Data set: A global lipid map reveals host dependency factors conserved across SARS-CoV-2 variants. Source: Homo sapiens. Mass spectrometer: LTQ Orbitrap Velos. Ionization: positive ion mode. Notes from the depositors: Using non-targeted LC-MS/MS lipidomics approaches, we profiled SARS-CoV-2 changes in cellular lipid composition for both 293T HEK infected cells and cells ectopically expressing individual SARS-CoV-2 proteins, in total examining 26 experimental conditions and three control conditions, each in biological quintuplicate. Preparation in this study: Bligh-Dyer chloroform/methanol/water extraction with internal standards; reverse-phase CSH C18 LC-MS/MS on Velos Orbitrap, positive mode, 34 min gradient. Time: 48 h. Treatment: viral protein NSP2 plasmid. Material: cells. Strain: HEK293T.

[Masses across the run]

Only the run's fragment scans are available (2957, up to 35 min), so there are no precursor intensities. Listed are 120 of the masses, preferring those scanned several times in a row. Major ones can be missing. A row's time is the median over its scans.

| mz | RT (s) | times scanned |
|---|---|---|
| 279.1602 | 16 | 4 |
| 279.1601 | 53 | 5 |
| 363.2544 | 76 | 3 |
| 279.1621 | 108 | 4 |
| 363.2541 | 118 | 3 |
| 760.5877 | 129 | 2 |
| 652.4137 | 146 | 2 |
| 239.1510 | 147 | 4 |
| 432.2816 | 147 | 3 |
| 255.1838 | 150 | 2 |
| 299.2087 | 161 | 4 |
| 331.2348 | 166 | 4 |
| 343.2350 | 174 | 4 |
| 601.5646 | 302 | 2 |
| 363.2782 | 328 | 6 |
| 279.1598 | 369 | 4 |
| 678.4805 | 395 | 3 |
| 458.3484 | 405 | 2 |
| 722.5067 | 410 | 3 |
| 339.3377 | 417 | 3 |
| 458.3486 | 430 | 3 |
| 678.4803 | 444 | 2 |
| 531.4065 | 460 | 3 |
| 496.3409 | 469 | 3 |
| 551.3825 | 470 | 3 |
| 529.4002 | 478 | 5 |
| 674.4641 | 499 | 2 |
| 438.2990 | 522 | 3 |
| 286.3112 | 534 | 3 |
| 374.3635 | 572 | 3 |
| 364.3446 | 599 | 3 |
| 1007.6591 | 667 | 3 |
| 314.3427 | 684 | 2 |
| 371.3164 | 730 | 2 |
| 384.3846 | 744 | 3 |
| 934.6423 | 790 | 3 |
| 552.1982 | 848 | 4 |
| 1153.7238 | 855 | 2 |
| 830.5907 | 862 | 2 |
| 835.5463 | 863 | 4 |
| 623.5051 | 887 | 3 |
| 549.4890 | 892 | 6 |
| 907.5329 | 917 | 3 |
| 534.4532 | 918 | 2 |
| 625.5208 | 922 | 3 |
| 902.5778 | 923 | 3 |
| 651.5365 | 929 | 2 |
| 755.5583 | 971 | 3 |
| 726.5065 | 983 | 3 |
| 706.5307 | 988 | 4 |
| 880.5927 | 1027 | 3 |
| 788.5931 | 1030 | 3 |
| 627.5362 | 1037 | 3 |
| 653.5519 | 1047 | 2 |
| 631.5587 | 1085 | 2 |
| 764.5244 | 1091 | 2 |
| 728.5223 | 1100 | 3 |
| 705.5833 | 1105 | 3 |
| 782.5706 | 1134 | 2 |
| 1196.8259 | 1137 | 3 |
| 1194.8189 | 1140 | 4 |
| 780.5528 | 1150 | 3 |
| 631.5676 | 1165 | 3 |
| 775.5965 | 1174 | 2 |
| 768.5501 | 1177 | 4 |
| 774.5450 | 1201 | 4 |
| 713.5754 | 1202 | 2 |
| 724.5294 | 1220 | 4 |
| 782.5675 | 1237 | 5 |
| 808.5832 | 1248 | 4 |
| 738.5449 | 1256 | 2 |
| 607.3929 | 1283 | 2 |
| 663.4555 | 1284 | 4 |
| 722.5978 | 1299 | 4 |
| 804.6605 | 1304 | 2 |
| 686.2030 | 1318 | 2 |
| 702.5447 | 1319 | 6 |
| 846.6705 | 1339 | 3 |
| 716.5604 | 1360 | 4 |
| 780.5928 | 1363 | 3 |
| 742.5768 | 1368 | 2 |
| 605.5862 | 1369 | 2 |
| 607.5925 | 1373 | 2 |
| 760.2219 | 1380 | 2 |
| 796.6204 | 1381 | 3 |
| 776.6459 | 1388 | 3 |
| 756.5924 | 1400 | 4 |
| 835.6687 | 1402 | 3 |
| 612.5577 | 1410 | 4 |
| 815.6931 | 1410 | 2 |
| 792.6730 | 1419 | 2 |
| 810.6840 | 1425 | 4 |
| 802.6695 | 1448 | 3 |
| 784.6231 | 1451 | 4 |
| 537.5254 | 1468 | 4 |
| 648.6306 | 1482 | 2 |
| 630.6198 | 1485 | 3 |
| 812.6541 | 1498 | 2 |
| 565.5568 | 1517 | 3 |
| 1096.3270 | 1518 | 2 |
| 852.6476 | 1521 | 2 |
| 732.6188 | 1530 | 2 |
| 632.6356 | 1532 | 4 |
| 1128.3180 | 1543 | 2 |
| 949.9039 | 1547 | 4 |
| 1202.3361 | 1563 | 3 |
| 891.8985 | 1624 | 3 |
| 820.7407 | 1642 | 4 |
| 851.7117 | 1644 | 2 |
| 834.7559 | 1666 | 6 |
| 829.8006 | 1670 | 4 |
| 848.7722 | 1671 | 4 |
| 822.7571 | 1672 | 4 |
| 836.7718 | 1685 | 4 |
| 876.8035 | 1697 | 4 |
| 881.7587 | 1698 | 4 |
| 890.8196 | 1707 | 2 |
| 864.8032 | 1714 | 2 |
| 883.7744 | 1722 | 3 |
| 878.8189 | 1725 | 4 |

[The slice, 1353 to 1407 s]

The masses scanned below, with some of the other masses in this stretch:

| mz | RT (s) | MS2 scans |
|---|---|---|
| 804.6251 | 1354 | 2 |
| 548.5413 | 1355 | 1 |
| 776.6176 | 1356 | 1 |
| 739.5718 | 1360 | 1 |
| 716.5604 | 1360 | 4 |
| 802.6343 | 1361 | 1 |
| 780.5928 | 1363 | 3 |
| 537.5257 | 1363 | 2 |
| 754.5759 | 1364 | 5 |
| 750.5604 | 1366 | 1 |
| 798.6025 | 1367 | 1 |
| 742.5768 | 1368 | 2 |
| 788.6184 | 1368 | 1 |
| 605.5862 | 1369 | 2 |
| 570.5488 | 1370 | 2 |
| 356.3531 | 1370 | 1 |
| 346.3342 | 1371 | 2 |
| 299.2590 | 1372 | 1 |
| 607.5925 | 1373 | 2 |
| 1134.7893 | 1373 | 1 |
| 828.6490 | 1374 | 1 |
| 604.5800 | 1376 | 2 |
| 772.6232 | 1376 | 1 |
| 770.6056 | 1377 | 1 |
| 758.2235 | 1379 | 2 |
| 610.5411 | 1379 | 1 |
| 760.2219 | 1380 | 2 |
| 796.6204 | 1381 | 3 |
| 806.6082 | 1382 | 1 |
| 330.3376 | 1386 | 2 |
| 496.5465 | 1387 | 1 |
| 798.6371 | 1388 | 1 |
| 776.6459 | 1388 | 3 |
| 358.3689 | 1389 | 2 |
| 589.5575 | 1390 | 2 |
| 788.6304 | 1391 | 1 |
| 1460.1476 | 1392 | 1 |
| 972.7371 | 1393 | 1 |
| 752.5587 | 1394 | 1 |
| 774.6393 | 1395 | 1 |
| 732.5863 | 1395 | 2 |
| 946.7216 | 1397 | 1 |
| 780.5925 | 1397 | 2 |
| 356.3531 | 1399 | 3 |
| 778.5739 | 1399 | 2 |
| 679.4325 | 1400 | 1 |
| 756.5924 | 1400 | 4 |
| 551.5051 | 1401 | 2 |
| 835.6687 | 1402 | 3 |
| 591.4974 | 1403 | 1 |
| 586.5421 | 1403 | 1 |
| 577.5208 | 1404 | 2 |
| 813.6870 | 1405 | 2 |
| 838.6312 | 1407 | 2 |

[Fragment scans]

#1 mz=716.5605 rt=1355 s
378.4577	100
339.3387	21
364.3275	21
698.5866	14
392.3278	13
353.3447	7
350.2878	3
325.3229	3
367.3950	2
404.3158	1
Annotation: Tentative composition C40H79NO7P+. This scan alone may not settle the call. Much of the strong signal is not assigned to this ion.

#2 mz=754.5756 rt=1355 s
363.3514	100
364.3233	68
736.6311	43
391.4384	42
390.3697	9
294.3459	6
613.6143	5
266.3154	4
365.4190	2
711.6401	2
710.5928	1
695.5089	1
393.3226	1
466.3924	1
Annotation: Ion formula C43H81NO7P+; adduct and structure open. This scan alone may not settle the call.

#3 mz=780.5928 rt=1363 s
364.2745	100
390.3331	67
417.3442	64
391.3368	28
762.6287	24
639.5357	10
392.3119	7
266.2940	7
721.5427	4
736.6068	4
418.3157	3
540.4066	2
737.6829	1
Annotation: Tentative composition C45H83NO7P+.

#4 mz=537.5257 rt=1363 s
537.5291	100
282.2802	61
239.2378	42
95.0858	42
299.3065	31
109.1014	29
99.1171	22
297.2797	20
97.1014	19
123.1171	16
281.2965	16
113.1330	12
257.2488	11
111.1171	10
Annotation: Low-mass fragments fit 123.1171 C9H15+, 113.1330 C8H17+, 111.1171 C8H15+, 109.1014 C8H13+, 99.1171 C7H15+, 97.1014 C7H13+, 95.0858 C7H11+.

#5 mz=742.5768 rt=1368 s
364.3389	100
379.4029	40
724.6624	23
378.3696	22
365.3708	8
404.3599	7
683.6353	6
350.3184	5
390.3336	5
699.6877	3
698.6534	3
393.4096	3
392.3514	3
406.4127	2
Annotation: Tentative composition C42H81NO7P+. This scan alone may not settle the call. Much of the strong signal is not assigned to this ion.

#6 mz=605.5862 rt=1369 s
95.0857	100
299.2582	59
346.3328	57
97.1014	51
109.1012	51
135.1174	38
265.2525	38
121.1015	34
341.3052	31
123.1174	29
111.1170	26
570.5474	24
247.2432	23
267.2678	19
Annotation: Reads as inorganic or metal-containing ion. This scan alone may not settle the call.

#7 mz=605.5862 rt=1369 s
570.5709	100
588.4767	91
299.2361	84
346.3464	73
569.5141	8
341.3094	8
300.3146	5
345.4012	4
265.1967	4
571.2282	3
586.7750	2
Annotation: Reads as inorganic or metal-containing ion. This scan alone may not settle the call.

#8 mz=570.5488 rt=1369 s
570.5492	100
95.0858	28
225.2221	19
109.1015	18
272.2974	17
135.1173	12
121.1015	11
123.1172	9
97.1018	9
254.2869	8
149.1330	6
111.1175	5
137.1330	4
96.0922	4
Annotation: Low-mass fragments fit 149.1330 C11H17+, 137.1330 C10H17+, 135.1173 C10H15+, 123.1172 C9H15+, 121.1015 C9H13+, 111.1175 C8H15+, 109.1015 C8H13+, 97.1018 C7H13+, 95.0858 C7H11+.

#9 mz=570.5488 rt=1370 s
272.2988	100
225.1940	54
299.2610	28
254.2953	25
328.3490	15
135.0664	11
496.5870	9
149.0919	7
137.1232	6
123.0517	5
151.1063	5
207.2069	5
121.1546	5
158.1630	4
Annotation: Tentative composition C35H72NO4+. This scan alone may not settle the call. Much of the strong signal is not assigned to this ion.

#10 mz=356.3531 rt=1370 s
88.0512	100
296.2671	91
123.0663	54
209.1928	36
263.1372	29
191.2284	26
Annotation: Tentative composition C22H46NO2+. Much of the strong signal is not assigned to this ion.

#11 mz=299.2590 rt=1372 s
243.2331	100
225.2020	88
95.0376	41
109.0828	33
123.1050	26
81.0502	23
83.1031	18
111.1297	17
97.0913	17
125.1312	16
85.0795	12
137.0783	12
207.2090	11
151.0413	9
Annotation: Tentative composition C18H35O3+. Much of the strong signal is not assigned to this ion.

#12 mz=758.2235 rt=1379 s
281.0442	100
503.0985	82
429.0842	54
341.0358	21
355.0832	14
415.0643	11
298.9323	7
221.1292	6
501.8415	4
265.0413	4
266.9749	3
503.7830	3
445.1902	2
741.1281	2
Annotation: Reads as siloxane background ion. This scan alone may not settle the call.

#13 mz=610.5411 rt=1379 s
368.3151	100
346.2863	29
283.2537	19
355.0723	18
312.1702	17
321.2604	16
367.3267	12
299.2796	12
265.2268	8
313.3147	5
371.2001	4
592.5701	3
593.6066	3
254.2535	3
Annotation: Ion formula C37H72NO5+; adduct and structure open. This scan alone may not settle the call.

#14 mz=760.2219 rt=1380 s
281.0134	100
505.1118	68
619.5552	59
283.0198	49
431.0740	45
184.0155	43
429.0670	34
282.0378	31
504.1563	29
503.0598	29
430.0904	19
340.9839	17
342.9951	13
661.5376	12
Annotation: Reads as siloxane background ion. This scan alone may not settle the call.

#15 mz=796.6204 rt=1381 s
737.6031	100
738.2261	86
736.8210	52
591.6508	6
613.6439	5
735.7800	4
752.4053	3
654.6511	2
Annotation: Tentative composition C44H88NNaO7P+. This scan alone may not settle the call. Much of the strong signal is not assigned to this ion.

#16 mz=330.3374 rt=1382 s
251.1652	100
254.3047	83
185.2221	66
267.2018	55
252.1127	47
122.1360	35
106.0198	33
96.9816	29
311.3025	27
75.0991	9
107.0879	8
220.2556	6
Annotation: Tentative composition C20H44NO2+. Much of the strong signal is not assigned to this ion.

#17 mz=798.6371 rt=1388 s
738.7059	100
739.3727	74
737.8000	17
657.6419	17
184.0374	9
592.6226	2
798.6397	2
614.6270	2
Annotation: Tentative composition C46H89NO7P+. This scan alone may not settle the call. Much of the strong signal is not assigned to this ion.

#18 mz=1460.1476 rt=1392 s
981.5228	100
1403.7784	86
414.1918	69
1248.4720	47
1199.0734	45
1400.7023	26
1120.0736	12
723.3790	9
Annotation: Tentative composition C82H161N2O14P2+. Another ion of the same compound would help confirm this. Much of the strong signal is not assigned to this ion.

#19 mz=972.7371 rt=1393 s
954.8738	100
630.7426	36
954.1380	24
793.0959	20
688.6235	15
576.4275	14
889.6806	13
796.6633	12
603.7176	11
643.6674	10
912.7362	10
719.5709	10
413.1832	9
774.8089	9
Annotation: Tentative composition C54H102NO13+. This scan alone may not settle the call.

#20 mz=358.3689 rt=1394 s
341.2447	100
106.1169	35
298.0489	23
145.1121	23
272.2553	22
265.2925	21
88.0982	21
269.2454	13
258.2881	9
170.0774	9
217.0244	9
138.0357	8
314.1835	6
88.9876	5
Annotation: Tentative composition C22H48NO2+. This scan alone may not settle the call.

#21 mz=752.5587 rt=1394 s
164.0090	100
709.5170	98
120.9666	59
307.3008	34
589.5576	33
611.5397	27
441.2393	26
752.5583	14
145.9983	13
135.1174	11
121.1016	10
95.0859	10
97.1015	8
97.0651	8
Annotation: C41H80NNaO7P+; most likely C41H80NO7P as [M+Na]+. No structure assigned. Class: Glycerophospholipids. This scan alone may not settle the call.
Assigned peaks:
752.5583 = precursor
709.5170 = C39H75NaO7P+ (loss of C2H5N)
611.5397 = C39H72NaO3+
589.5576 = C39H73O3+
441.2393 = C21H39NaO6P+
307.3008 = C21H39O+
164.0090 = C2H8NNaO4P+
145.9983 = C2H6NNaO3P+
135.1174 = C10H15+
121.1016 = C9H13+
97.1015 = C7H13+
97.0651 = C6H9O+
95.0859 = C7H11+

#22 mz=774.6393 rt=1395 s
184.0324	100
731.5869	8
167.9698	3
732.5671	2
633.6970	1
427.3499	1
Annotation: Likely the lipid PC O-36:1 (C44H88NO7P, [M+H]+). This scan alone may not settle the call.

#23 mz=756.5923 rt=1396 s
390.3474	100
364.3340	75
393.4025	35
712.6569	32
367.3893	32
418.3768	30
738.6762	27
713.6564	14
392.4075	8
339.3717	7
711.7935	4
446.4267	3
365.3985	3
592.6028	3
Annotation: Tentative composition C43H83NO7P+. This scan alone may not settle the call.

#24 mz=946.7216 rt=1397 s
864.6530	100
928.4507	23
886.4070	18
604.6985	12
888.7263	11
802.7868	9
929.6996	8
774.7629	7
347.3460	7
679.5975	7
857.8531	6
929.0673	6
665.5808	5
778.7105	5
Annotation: Tentative composition C52H100NO13+. This scan alone may not settle the call.

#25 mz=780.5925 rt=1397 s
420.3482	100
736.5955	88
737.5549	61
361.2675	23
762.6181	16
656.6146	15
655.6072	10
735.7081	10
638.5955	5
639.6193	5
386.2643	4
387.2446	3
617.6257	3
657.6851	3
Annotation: Tentative composition C45H83NO7P+. This scan alone may not settle the call.

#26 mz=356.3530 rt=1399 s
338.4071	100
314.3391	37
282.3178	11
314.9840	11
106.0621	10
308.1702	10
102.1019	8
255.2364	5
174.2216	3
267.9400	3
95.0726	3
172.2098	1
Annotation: Tentative composition C22H46NO2+. Much of the strong signal is not assigned to this ion.

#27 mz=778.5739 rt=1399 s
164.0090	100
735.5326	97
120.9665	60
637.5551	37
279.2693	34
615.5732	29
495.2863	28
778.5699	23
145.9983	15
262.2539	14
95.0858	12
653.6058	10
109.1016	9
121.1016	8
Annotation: C43H82NNaO7P+; most likely C43H82NO7P as [M+Na]+. No structure assigned. Class: Glycerophospholipids.
Assigned peaks:
778.5699 = precursor
735.5326 = C41H77NaO7P+ (loss of C2H5N)
615.5732 = C41H75O3+
495.2863 = C25H45NaO6P+
279.2693 = C19H35O+
262.2539 = C18H32N+
164.0090 = C2H8NNaO4P+
145.9983 = C2H6NNaO3P+
121.1016 = C9H13+
109.1016 = C8H13+
95.0858 = C7H11+

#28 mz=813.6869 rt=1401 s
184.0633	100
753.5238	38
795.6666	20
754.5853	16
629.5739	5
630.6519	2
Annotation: C47H94N2O6P+; most likely C47H93N2O6P as [M+H]+. No structure assigned. This scan alone may not settle the call.
Assigned peaks:
184.0633 = C11H8N2O+•

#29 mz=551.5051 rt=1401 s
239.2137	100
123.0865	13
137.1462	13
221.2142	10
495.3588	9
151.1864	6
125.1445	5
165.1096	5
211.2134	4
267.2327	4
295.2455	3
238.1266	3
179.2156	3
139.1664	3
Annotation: Ion formula C35H67O4+; adduct and structure open. This scan alone may not settle the call.

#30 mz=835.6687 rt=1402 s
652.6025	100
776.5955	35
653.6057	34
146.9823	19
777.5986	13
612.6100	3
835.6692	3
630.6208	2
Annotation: Elutes with scan 28, and together they fit one molecule, C47H93N2O6P, as [M+H]+ there and [M+Na]+ here. So this ion is probably C47H93N2NaO6P+.
Assigned peaks:
835.6692 = precursor
776.5955 = C44H84NNaO6P+ (loss of C3H9N)
652.6025 = C42H79NNaO2+
146.9823 = C2H5NaO4P+

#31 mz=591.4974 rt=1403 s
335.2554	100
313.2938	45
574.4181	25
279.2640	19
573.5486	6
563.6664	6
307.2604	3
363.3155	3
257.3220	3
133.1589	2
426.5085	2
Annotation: Ion formula C35H68NaO5+; adduct and structure open. Another ion of the same compound would help confirm this.

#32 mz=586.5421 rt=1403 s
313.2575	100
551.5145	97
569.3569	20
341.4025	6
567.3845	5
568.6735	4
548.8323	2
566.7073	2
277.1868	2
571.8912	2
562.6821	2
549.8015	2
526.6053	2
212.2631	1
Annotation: Tentative composition C35H72NO5+. This scan alone may not settle the call. Much of the strong signal is not assigned to this ion.

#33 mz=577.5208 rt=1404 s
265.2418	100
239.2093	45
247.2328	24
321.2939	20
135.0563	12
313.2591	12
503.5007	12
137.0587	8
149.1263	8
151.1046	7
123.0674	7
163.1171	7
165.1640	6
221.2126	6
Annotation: Ion formula C37H69O4+; adduct and structure open. This scan alone may not settle the call. Much of the strong signal is not assigned to this ion.

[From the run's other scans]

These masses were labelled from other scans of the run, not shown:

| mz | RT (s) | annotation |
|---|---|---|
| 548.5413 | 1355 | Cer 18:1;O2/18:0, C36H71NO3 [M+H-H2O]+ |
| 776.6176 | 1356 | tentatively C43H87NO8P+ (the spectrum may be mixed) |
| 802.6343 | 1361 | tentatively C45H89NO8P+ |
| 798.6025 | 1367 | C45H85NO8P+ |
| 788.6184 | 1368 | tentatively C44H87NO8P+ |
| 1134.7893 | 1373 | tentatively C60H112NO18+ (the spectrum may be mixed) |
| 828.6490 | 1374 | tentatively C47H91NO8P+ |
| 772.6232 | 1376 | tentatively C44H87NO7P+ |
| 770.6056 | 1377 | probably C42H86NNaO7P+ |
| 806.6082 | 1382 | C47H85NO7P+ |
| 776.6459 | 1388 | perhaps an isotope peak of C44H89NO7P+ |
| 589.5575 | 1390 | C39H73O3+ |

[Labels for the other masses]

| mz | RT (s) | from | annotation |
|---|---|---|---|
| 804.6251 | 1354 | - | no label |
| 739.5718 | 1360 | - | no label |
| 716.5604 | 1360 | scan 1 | tentatively C40H79NO7P+ (the spectrum may be mixed) |
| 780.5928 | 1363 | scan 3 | tentatively C45H83NO7P+ |
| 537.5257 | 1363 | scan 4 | no label |
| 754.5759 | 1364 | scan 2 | probably C43H81NO7P+ |
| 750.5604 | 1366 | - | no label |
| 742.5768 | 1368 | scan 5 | tentatively C42H81NO7P+ (the spectrum may be mixed) |
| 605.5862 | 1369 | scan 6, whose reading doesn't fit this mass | no label |
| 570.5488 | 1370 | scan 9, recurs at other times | tentatively C35H72NO4+ (the spectrum may be mixed) (perhaps background, or a peak's tail) |
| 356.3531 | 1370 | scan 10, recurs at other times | tentatively C22H46NO2+ (the spectrum may be mixed) (perhaps background, or a peak's tail) |
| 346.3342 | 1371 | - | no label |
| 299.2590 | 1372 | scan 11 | tentatively C18H35O3+ (the spectrum may be mixed) |
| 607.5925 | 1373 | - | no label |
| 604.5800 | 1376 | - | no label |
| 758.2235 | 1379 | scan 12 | probably a siloxane background ion |
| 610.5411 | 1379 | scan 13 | probably C37H72NO5+ |
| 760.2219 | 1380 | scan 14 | probably a siloxane background ion |
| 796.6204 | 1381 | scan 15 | tentatively C44H88NNaO7P+ (the spectrum may be mixed) |
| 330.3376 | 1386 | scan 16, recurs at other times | tentatively C20H44NO2+ (the spectrum may be mixed) (perhaps background, or a peak's tail) |
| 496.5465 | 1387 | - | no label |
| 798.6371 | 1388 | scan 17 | tentatively C46H89NO7P+ (the spectrum may be mixed) |
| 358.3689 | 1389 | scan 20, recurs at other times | tentatively C22H48NO2+ (perhaps background, or a peak's tail) |
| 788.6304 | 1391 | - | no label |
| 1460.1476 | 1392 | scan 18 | tentatively C82H161N2O14P2+ (the spectrum may be mixed) |
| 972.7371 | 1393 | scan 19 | tentatively C54H102NO13+ |
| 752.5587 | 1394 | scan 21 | probably C41H80NO7P [M+Na]+ |
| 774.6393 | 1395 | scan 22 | likely PC O-36:1, C44H88NO7P [M+H]+ |
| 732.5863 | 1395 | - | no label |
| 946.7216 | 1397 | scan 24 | tentatively C52H100NO13+ |
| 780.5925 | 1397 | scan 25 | tentatively C45H83NO7P+ |
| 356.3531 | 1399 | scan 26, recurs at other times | tentatively C22H46NO2+ (the spectrum may be mixed) (perhaps background, or a peak's tail) |
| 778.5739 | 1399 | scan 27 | probably C43H82NO7P [M+Na]+ |
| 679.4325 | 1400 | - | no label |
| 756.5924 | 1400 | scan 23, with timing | probably [M+H]+ of the molecule that gives 778.5739 (C43H82NO7P) |
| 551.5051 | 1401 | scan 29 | probably C35H67O4+ |
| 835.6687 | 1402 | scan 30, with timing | probably [M+Na]+ of the molecule that gives 813.6870 (C47H93N2O6P) |
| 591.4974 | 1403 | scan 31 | probably C35H68NaO5+ |
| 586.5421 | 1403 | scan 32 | tentatively C35H72NO5+ (the spectrum may be mixed) |
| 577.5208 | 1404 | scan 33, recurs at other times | probably C37H69O4+ (the spectrum may be mixed) (perhaps background, or a peak's tail) |
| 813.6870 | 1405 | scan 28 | probably C47H93N2O6P [M+H]+ |
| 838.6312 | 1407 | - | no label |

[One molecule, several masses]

- At 1399 s, 2 masses probably come from one molecule, C43H82NO7P: 778.5739 [M+Na]+ and 756.5924 [M+H]+.
- At 1405 s, 2 masses probably come from one molecule, C47H93N2O6P: 813.6870 [M+H]+ and 835.6687 [M+Na]+.